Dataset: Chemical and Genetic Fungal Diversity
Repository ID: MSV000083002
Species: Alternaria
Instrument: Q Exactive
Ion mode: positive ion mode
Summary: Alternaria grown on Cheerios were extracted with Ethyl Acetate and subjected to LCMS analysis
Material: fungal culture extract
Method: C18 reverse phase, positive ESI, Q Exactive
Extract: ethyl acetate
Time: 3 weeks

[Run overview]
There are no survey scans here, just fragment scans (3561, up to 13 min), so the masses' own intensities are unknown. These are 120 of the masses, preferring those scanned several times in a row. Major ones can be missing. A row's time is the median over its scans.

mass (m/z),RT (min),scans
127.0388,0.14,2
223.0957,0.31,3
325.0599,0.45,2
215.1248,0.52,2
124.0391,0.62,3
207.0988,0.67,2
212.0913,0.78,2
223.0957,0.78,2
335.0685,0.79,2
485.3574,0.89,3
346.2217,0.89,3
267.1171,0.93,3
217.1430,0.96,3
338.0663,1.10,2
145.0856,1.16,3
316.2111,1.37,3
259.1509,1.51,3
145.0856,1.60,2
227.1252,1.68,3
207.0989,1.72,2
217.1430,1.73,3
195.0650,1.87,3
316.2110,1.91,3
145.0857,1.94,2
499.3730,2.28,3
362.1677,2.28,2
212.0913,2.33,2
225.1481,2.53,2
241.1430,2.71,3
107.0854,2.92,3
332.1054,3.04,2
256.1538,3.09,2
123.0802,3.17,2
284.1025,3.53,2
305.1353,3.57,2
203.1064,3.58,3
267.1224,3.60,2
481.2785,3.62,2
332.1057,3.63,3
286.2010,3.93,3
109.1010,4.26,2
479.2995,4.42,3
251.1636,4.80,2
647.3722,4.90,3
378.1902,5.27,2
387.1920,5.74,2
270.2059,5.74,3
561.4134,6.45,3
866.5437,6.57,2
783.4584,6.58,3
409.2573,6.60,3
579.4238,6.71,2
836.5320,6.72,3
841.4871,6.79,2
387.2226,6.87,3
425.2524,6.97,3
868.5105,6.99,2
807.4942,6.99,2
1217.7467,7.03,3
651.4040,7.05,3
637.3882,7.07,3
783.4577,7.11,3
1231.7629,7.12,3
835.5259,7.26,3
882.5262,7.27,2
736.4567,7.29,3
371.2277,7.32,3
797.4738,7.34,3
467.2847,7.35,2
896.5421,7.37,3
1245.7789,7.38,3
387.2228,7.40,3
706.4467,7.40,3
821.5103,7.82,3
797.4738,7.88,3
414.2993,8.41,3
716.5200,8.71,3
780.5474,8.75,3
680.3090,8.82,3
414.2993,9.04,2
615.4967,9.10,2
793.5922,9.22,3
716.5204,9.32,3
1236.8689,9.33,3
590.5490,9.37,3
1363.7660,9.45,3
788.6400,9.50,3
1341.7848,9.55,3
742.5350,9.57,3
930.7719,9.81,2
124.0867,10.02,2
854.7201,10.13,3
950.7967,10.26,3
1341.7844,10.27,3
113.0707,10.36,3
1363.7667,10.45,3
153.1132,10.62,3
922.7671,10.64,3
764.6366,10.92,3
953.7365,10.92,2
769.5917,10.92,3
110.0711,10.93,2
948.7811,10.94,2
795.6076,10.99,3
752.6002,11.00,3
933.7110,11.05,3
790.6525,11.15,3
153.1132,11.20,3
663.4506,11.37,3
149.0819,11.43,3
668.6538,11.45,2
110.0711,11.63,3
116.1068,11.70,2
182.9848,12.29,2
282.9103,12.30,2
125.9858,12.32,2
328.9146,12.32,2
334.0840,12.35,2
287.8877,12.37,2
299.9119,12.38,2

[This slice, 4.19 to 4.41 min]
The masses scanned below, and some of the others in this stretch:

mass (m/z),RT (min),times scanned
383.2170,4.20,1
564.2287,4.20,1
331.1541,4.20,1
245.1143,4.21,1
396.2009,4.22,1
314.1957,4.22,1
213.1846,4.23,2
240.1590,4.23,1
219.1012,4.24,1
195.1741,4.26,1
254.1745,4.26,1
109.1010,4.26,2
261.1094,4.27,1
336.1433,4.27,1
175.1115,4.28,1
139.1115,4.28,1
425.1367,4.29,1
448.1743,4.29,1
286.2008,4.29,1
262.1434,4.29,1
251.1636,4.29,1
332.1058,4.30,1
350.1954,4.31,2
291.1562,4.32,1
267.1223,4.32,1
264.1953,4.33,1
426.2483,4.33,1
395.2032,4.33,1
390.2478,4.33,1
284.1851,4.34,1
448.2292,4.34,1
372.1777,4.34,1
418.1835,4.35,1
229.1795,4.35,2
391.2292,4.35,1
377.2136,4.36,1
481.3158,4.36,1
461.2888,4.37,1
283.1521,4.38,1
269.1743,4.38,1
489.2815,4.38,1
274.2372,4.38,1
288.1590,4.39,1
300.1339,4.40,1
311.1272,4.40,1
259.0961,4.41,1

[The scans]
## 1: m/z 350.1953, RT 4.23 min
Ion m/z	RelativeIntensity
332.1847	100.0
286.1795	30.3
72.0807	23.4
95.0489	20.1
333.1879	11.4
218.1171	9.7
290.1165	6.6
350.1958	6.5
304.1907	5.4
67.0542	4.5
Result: The ion is C19H28NO5+.
Annotated peaks:
  350.1958 C19H28NO5+ (precursor)
  332.1847 C19H26NO4+ (loss of H2O)
  304.1907 C18H26NO3+ (loss of CH2O2)
  286.1795 C18H24NO2+ (loss of CH2O2 + H2O)
  218.1171 C13H16NO2+
  95.0489 C6H7O+
  72.0807 C4H10N+
  67.0542 C5H7+

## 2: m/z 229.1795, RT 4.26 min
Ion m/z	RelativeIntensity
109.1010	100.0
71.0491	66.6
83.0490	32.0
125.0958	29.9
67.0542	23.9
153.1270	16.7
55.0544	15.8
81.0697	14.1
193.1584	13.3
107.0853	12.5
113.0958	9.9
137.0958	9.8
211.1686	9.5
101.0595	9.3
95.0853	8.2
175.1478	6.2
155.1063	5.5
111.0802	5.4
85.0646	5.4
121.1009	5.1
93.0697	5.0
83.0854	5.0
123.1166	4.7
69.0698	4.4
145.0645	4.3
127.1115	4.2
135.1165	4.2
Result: Likely formula C13H24O3 ([M+H]+, ion C13H25O3+). This scan alone may not settle the call.
Annotated peaks:
  211.1686 C13H23O2+ (loss of H2O)
  193.1584 C13H21O+ (loss of 2 H2O)
  175.1478 C13H19+ (loss of 3 H2O)
  155.1063 C9H15O2+ (loss of C4H10O)
  153.1270 C10H17O+ (loss of C3H8O2)
  135.1165 C10H15+
  127.1115 C8H15O+
  125.0958 C8H13O+
  123.1166 C9H15+
  113.0958 C7H13O+
  111.0802 C7H11O+
  109.1010 C8H13+
  107.0853 C8H11+
  101.0595 C5H9O2+
  95.0853 C7H11+
  93.0697 C7H9+
  85.0646 C5H9O+
  83.0854 C6H11+
  83.0490 C5H7O+
  81.0697 C6H9+
  71.0491 C4H7O+
  69.0698 C5H9+
  67.0542 C5H7+
  55.0544 C4H7+

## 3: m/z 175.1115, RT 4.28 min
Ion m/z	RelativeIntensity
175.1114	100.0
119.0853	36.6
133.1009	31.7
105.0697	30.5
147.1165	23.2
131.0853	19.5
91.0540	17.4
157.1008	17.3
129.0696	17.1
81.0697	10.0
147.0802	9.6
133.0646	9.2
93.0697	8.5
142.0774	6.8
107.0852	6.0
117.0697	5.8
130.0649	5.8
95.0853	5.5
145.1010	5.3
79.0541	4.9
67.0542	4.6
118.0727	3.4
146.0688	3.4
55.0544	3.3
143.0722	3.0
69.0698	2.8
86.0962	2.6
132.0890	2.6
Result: The ion is C12H15O+.
Annotated peaks:
  175.1114 C12H15O+ (precursor)
  157.1008 C12H13+ (loss of H2O)
  147.1165 C11H15+ (loss of CO)
  147.0802 C10H11O+ (loss of C2H4)
  145.1010 C11H13+ (loss of CH2O)
  142.0774 C11H10+•
  133.1009 C10H13+ (loss of C2H2O)
  133.0646 C9H9O+ (loss of C3H6)
  131.0853 C10H11+ (loss of C2H4O)
  129.0696 C10H9+ (loss of C2H6O)
  119.0853 C9H11+ (loss of C3H4O)
  117.0697 C9H9+ (loss of C3H6O)
  107.0852 C8H11+ (loss of C4H4O)
  105.0697 C8H9+ (loss of C4H6O)
  95.0853 C7H11+ (loss of C5H4O)
  93.0697 C7H9+ (loss of C5H6O)
  91.0540 C7H7+ (loss of C5H8O)
  81.0697 C6H9+ (loss of C6H6O)
  79.0541 C6H7+ (loss of C6H8O)
  69.0698 C5H9+
  67.0542 C5H7+
  55.0544 C4H7+

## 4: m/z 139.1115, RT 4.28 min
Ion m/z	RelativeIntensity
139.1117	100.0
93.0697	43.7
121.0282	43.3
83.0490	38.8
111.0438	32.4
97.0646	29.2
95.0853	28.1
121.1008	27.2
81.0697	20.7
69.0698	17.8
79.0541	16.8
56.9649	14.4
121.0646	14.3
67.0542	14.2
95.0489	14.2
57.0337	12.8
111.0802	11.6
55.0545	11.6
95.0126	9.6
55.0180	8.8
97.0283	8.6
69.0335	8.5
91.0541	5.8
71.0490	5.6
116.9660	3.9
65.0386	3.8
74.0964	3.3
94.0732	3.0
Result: The ion is C9H15O+.
Ranked candidates for C9H14O [M+H]+:
  2,4-Nonadienal, CCCCC=CC=CC=O: 25%
  other: 75%
Annotated peaks:
  139.1117 C9H15O+ (precursor)
  111.0802 C7H11O+ (loss of C2H4)
  97.0646 C6H9O+ (loss of C3H6)
  95.0853 C7H11+ (loss of C2H4O)
  95.0489 C6H7O+ (loss of C3H8)
  93.0697 C7H9+ (loss of C2H6O)
  91.0541 C7H7+
  83.0490 C5H7O+ (loss of C4H8)
  81.0697 C6H9+ (loss of C3H6O)
  79.0541 C6H7+ (loss of C3H8O)
  71.0490 C4H7O+ (loss of C5H8)
  69.0698 C5H9+ (loss of C4H6O)
  69.0335 C4H5O+ (loss of C5H10)
  67.0542 C5H7+ (loss of C4H8O)
  65.0386 C5H5+ (loss of C4H10O)
  57.0337 C3H5O+ (loss of C6H10)
  55.0545 C4H7+ (loss of C5H8O)
  55.0180 C3H3O+ (loss of C6H12)

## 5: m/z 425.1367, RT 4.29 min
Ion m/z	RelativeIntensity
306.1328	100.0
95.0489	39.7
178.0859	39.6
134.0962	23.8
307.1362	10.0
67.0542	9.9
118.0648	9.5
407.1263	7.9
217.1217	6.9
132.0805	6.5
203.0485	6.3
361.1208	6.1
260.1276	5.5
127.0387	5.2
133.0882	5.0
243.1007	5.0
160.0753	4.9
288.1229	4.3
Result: Likely formula C19H24N2O7S ([M+H]+, ion C19H25N2O7S+).
Annotated peaks:
  407.1263 C19H23N2O6S+ (loss of H2O)
  361.1208 C18H21N2O4S+ (loss of CH2O2 + H2O)
  306.1328 C16H20NO5+
  288.1229 C16H18NO4+
  260.1276 C15H18NO3+
  217.1217 C14H17O2+
  178.0859 C10H12NO2+
  160.0753 C10H10NO+
  134.0962 C9H12N+
  132.0805 C9H10N+
  127.0387 C6H7O3+
  118.0648 C8H8N+
  95.0489 C6H7O+
  67.0542 C5H7+

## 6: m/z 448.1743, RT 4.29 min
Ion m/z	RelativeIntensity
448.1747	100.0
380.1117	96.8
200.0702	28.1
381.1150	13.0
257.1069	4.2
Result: Ion formula probably C26H26NO6+. Another ion of the same compound would help confirm this.
Annotated peaks:
  448.1747 C26H26NO6+ (precursor)
  380.1117 C21H18NO6+ (loss of C5H8)
  200.0702 C12H10NO2+

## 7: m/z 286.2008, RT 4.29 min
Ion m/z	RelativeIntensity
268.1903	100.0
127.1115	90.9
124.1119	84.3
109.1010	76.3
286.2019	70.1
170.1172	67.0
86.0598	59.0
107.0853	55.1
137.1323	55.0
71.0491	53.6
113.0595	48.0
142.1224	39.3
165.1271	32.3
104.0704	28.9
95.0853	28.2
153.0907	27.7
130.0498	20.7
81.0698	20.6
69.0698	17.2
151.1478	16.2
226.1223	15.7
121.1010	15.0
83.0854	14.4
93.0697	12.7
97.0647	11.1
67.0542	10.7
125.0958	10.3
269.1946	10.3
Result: The ion is C15H28NO4+.
Annotated peaks:
  286.2019 C15H28NO4+ (precursor)
  268.1903 C15H26NO3+ (loss of H2O)
  170.1172 C9H16NO2+
  165.1271 C11H17O+
  153.0907 C9H13O2+
  151.1478 C11H19+
  142.1224 C8H16NO+
  137.1323 C10H17+
  130.0498 C5H8NO3+
  127.1115 C8H15O+
  125.0958 C8H13O+
  124.1119 C8H14N+
  113.0595 C6H9O2+
  109.1010 C8H13+
  107.0853 C8H11+
  104.0704 C4H10NO2+
  97.0647 C6H9O+
  95.0853 C7H11+
  93.0697 C7H9+
  86.0598 C4H8NO+
  83.0854 C6H11+
  81.0698 C6H9+
  71.0491 C4H7O+
  69.0698 C5H9+
  67.0542 C5H7+

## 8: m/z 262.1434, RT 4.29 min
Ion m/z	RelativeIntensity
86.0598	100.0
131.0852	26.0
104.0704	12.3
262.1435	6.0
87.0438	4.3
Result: The ion is C15H20NO3+.
Annotated peaks:
  262.1435 C15H20NO3+ (precursor)
  131.0852 C10H11+
  104.0704 C4H10NO2+
  87.0438 C4H7O2+
  86.0598 C4H8NO+

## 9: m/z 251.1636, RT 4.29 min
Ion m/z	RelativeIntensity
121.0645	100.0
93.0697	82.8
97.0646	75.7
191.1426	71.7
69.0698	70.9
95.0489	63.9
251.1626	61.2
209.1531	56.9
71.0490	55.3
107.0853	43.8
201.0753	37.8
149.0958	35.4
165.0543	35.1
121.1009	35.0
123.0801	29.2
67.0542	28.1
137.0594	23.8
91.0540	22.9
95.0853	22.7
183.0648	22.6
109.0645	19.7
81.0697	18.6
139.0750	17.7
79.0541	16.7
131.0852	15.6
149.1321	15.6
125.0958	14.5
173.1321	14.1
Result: The ion is C15H23O3+.
Annotated peaks:
  251.1626 C15H23O3+ (precursor)
  209.1531 C13H21O2+ (loss of C2H2O)
  191.1426 C13H19O+ (loss of C2H4O2)
  173.1321 C13H17+ (loss of C2H6O3)
  165.0543 C9H9O3+ (loss of C6H14)
  149.1321 C11H17+
  149.0958 C10H13O+
  139.0750 C8H11O2+
  137.0594 C8H9O2+
  131.0852 C10H11+
  125.0958 C8H13O+
  123.0801 C8H11O+
  121.0645 C8H9O+
  109.0645 C7H9O+
  107.0853 C8H11+
  97.0646 C6H9O+
  95.0853 C7H11+
  95.0489 C6H7O+
  93.0697 C7H9+
  91.0540 C7H7+
  81.0697 C6H9+
  79.0541 C6H7+
  71.0490 C4H7O+
  69.0698 C5H9+
  67.0542 C5H7+

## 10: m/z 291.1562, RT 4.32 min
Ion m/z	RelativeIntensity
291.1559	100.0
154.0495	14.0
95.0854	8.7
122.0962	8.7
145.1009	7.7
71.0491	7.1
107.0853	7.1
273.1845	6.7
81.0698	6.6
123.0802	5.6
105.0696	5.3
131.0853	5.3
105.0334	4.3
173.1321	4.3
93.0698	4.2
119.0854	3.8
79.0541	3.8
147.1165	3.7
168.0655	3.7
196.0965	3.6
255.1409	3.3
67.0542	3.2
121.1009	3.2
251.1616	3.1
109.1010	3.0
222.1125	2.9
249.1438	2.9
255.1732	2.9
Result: The ion is C15H24NaO4+. Another ion of the same compound would help confirm this.
Annotated peaks:
  291.1559 C15H24NaO4+ (precursor)
  173.1321 C13H17+
  147.1165 C11H15+
  145.1009 C11H13+
  131.0853 C10H11+
  123.0802 C8H11O+
  119.0854 C9H11+
  109.1010 C8H13+
  107.0853 C8H11+
  105.0696 C8H9+
  105.0334 C7H5O+
  95.0854 C7H11+
  93.0698 C7H9+
  81.0698 C6H9+
  79.0541 C6H7+
  71.0491 C4H7O+
  67.0542 C5H7+

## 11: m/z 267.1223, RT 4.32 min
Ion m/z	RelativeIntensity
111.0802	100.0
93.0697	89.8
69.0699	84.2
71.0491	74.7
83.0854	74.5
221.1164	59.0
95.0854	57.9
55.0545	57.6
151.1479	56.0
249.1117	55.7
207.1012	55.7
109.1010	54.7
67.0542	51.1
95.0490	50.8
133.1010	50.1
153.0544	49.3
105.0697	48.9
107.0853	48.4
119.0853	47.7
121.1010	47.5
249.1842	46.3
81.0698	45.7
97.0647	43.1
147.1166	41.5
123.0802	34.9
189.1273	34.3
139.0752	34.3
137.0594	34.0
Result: The ion is C14H19O5+.
Annotated peaks:
  249.1117 C14H17O4+ (loss of H2O)
  221.1164 C13H17O3+ (loss of CH2O2)
  207.1012 C12H15O3+ (loss of C2H4O2)
  189.1273 C13H17O+ (loss of CH2O4)
  153.0544 C8H9O3+
  151.1479 C11H19+
  147.1166 C11H15+
  139.0752 C8H11O2+
  137.0594 C8H9O2+
  133.1010 C10H13+
  123.0802 C8H11O+
  119.0853 C9H11+
  111.0802 C7H11O+
  109.1010 C8H13+
  107.0853 C8H11+
  105.0697 C8H9+
  97.0647 C6H9O+
  95.0854 C7H11+
  95.0490 C6H7O+
  93.0697 C7H9+
  83.0854 C6H11+
  81.0698 C6H9+
  71.0491 C4H7O+
  69.0699 C5H9+
  67.0542 C5H7+
  55.0545 C4H7+

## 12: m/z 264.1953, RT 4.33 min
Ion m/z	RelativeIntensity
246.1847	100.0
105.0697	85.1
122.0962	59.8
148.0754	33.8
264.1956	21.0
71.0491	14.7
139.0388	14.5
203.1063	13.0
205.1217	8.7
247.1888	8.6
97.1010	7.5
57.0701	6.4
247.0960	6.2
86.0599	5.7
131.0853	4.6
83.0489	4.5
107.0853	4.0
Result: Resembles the [M+H]+ spectrum of 3-hydroxynonanoyl phenethylamine (CCCCCCC(O)CC(=O)NCCc1ccccc1, m/z 278.2115); the precursor differs by -CH2. 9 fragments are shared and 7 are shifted. Likely C16H25NO2, observed as [M+H]+. Most simply one CH2 fewer (demethylated form or lower homolog), position undetermined. The formula is firmer than the structure.
Annotated peaks:
  264.1956 C16H26NO2+ (precursor)
  246.1847 C16H24NO+ (loss of H2O)
  148.0754 C9H10NO+
  122.0962 C8H12N+
  107.0853 C8H11+
  105.0697 C8H9+
  97.1010 C7H13+
  83.0489 C5H7O+
  57.0701 C4H9+

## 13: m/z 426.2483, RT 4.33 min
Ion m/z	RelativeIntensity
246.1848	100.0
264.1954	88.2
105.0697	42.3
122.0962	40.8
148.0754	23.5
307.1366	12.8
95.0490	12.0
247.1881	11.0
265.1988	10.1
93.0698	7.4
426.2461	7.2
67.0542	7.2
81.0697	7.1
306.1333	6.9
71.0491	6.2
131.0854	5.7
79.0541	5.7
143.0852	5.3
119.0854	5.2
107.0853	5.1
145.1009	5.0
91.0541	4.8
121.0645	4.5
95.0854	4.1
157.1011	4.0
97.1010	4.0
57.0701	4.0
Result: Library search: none. Tentative formulas, best first: C22H36NO7+ 0.38. Neutral losses: C6H10O5 to 264.1954, C6H12O6 to 246.1848. By mass alone: 145.1009 C11H13+, 143.0852 C11H11+, 131.0854 C10H11+, 122.0962 C8H12N+, 119.0854 C9H11+, 107.0853 C8H11+, 105.0697 C8H9+, 95.0490 C6H7O+, 93.0698 C7H9+, 81.0697 C6H9+, 79.0541 C6H7+, 71.0491 C4H7O+, 67.0542 C5H7+.

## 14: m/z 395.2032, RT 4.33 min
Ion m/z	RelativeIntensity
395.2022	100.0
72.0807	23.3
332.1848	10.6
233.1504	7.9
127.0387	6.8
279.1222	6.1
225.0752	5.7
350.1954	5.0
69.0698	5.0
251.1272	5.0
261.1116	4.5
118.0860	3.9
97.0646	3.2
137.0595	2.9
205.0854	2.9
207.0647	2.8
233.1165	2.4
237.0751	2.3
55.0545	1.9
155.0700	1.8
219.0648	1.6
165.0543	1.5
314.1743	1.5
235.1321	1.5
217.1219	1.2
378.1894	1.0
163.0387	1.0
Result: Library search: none. Formula: undetermined. Neutral losses: C6H10O5 to 233.1504. By mass alone: 155.0700 C8H11O3+, 127.0387 C6H7O3+, 118.0860 C5H12NO2+, 97.0646 C6H9O+, 72.0807 C4H10N+, 69.0698 C5H9+, 55.0545 C4H7+.

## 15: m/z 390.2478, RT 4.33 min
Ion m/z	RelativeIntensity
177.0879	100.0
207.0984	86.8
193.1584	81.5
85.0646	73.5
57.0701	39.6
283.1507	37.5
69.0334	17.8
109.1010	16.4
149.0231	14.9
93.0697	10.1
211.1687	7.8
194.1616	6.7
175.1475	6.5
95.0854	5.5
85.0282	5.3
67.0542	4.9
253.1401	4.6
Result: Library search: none. Formula: undetermined. By mass alone: 109.1010 C8H13+, 95.0854 C7H11+, 93.0697 C7H9+, 85.0646 C5H9O+, 85.0282 C4H5O2+, 69.0334 C4H5O+, 57.0701 C4H9+.

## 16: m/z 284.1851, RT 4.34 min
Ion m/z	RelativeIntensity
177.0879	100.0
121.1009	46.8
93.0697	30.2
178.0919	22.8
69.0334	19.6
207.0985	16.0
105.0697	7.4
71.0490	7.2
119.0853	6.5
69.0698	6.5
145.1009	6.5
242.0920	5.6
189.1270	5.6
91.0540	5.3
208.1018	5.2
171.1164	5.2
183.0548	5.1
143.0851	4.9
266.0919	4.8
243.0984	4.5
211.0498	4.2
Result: Ion formula probably C15H26NO4+. Much of the strong signal is not assigned to this ion.

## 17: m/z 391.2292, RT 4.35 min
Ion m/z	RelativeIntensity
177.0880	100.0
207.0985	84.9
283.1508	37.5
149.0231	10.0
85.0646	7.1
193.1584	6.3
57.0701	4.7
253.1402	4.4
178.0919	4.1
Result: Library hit: Hexa(methoxymethyl)melamine; C15H30N6O6; [M+H]+; COCN(COC)c1nc(N(COC)COC)nc(N(COC)COC)n1.
Annotated peaks:
  207.0985 C8H11N6O+
  177.0880 C7H9N6+

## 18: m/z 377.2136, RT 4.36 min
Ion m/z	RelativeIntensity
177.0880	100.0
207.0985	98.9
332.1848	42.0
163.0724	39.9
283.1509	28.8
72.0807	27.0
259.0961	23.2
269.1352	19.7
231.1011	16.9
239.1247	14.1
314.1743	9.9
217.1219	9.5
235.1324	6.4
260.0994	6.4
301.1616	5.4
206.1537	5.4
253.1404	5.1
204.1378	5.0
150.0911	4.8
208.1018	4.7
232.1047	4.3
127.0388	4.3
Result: [M+H]+ of C14H28N6O6: COCN(CO)c1nc(N(COC)COC)nc(N(COC)COC)n1.
Ranked candidates for C14H28N6O6 [M+H]+:
  COCN(CO)c1nc(N(COC)COC)nc(N(COC)COC)n1: 90%
  other: 10%
Annotated peaks:
  301.1616 C11H21N6O4+ (loss of C3H8O2)
  283.1509 C11H19N6O3+
  207.0985 C8H11N6O+
  177.0880 C7H9N6+
  163.0724 C6H7N6+
  150.0911 C9H12NO+
  127.0388 C6H7O3+
  72.0807 C4H10N+

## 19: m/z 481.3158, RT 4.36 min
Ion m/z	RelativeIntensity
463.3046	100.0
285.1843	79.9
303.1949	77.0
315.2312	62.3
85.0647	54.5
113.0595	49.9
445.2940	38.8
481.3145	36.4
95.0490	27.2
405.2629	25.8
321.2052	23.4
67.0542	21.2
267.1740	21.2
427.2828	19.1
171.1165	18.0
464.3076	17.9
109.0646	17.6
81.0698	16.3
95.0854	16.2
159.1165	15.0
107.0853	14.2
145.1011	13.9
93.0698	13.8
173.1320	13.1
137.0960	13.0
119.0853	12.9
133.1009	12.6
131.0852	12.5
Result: Likely formula C27H44O7 ([M+H]+, ion C27H45O7+).
Annotated peaks:
  481.3145 C27H45O7+ (precursor)
  463.3046 C27H43O6+ (loss of H2O)
  445.2940 C27H41O5+ (loss of 2 H2O)
  427.2828 C27H39O4+ (loss of 3 H2O)
  405.2629 C24H37O5+ (loss of C3H8O2)
  321.2052 C19H29O4+
  315.2312 C21H31O2+
  303.1949 C19H27O3+
  173.1320 C13H17+
  171.1165 C13H15+
  159.1165 C12H15+
  145.1011 C11H13+
  137.0960 C9H13O+
  133.1009 C10H13+
  131.0852 C10H11+
  119.0853 C9H11+
  113.0595 C6H9O2+
  109.0646 C7H9O+
  107.0853 C8H11+
  95.0854 C7H11+
  95.0490 C6H7O+
  93.0698 C7H9+
  85.0647 C5H9O+
  81.0698 C6H9+
  67.0542 C5H7+

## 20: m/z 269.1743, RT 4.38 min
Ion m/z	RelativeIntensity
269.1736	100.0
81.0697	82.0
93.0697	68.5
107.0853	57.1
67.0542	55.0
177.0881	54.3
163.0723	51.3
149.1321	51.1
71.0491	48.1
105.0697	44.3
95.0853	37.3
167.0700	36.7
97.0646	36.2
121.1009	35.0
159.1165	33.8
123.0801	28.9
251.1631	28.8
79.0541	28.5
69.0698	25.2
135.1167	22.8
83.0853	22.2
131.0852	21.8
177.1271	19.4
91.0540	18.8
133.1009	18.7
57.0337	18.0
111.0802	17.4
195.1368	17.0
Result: The ion is C15H25O4+.
Annotated peaks:
  269.1736 C15H25O4+ (precursor)
  251.1631 C15H23O3+ (loss of H2O)
  195.1368 C12H19O2+ (loss of C3H6O2)
  177.1271 C12H17O+ (loss of C3H8O3)
  167.0700 C9H11O3+
  159.1165 C12H15+
  149.1321 C11H17+
  135.1167 C10H15+
  133.1009 C10H13+
  131.0852 C10H11+
  123.0801 C8H11O+
  111.0802 C7H11O+
  107.0853 C8H11+
  105.0697 C8H9+
  97.0646 C6H9O+
  95.0853 C7H11+
  93.0697 C7H9+
  91.0540 C7H7+
  83.0853 C6H11+
  81.0697 C6H9+
  79.0541 C6H7+
  71.0491 C4H7O+
  69.0698 C5H9+
  67.0542 C5H7+
  57.0337 C3H5O+

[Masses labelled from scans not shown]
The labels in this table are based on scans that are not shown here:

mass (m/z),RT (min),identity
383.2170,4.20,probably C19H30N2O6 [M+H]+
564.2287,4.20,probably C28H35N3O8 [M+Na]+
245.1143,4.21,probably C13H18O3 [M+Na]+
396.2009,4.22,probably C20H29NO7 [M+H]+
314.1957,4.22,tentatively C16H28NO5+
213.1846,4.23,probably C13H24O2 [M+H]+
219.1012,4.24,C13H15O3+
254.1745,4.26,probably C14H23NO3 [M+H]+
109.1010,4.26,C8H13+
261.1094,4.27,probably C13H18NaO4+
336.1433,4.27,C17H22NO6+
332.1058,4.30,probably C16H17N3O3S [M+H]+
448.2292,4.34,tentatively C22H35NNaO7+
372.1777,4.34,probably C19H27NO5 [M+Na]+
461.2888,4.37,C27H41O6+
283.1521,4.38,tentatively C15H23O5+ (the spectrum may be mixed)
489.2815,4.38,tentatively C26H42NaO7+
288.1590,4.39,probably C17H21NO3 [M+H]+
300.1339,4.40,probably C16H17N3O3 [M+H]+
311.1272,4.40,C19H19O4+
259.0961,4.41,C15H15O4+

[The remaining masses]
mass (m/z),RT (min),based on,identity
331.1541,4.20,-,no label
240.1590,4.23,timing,probably [M+NH4]+ of the molecule that gives 245.1143 (C13H18O3)
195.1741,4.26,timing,probably [M+H-H2O]+ of the molecule that gives 213.1846 (C13H24O2)
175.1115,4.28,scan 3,C12H15O+
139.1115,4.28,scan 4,C9H15O+
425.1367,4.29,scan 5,probably C19H24N2O7S [M+H]+
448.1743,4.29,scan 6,tentatively C26H26NO6+
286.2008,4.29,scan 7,C15H28NO4+
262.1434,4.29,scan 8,C15H20NO3+
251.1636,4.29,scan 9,C15H23O3+
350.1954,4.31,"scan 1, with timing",probably [M+H]+ of the molecule that gives 372.1777 (C19H27NO5)
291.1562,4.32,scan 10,probably C15H24NaO4+
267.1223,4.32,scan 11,C14H19O5+
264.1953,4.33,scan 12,probably C16H25NO2 [M+H]+
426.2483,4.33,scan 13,no label
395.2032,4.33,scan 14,no label
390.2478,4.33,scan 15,no label
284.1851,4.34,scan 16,tentatively C15H26NO4+ (the spectrum may be mixed)
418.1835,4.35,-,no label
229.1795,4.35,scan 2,probably C13H24O3 [M+H]+
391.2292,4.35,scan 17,"putatively Hexa(methoxymethyl)melamine, C15H30N6O6 [M+H]+, usually a lab contaminant"
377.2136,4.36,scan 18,"COCN(CO)c1nc(N(COC)COC)nc(N(COC)COC)n1, C14H28N6O6 [M+H]+, usually a lab contaminant"
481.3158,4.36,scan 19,probably C27H44O7 [M+H]+
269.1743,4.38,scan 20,C15H25O4+
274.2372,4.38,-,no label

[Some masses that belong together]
- At 4.21 min, 2 masses probably come from one molecule, C13H18O3: 245.1143 [M+Na]+ and 240.1590 [M+NH4]+.
- At 4.23 min, 2 masses probably come from one molecule, C13H24O2: 213.1846 [M+H]+ and 195.1741 [M+H-H2O]+.
- At 4.34 min, 2 masses probably come from one molecule, C19H27NO5: 372.1777 [M+Na]+ and 350.1954 [M+H]+.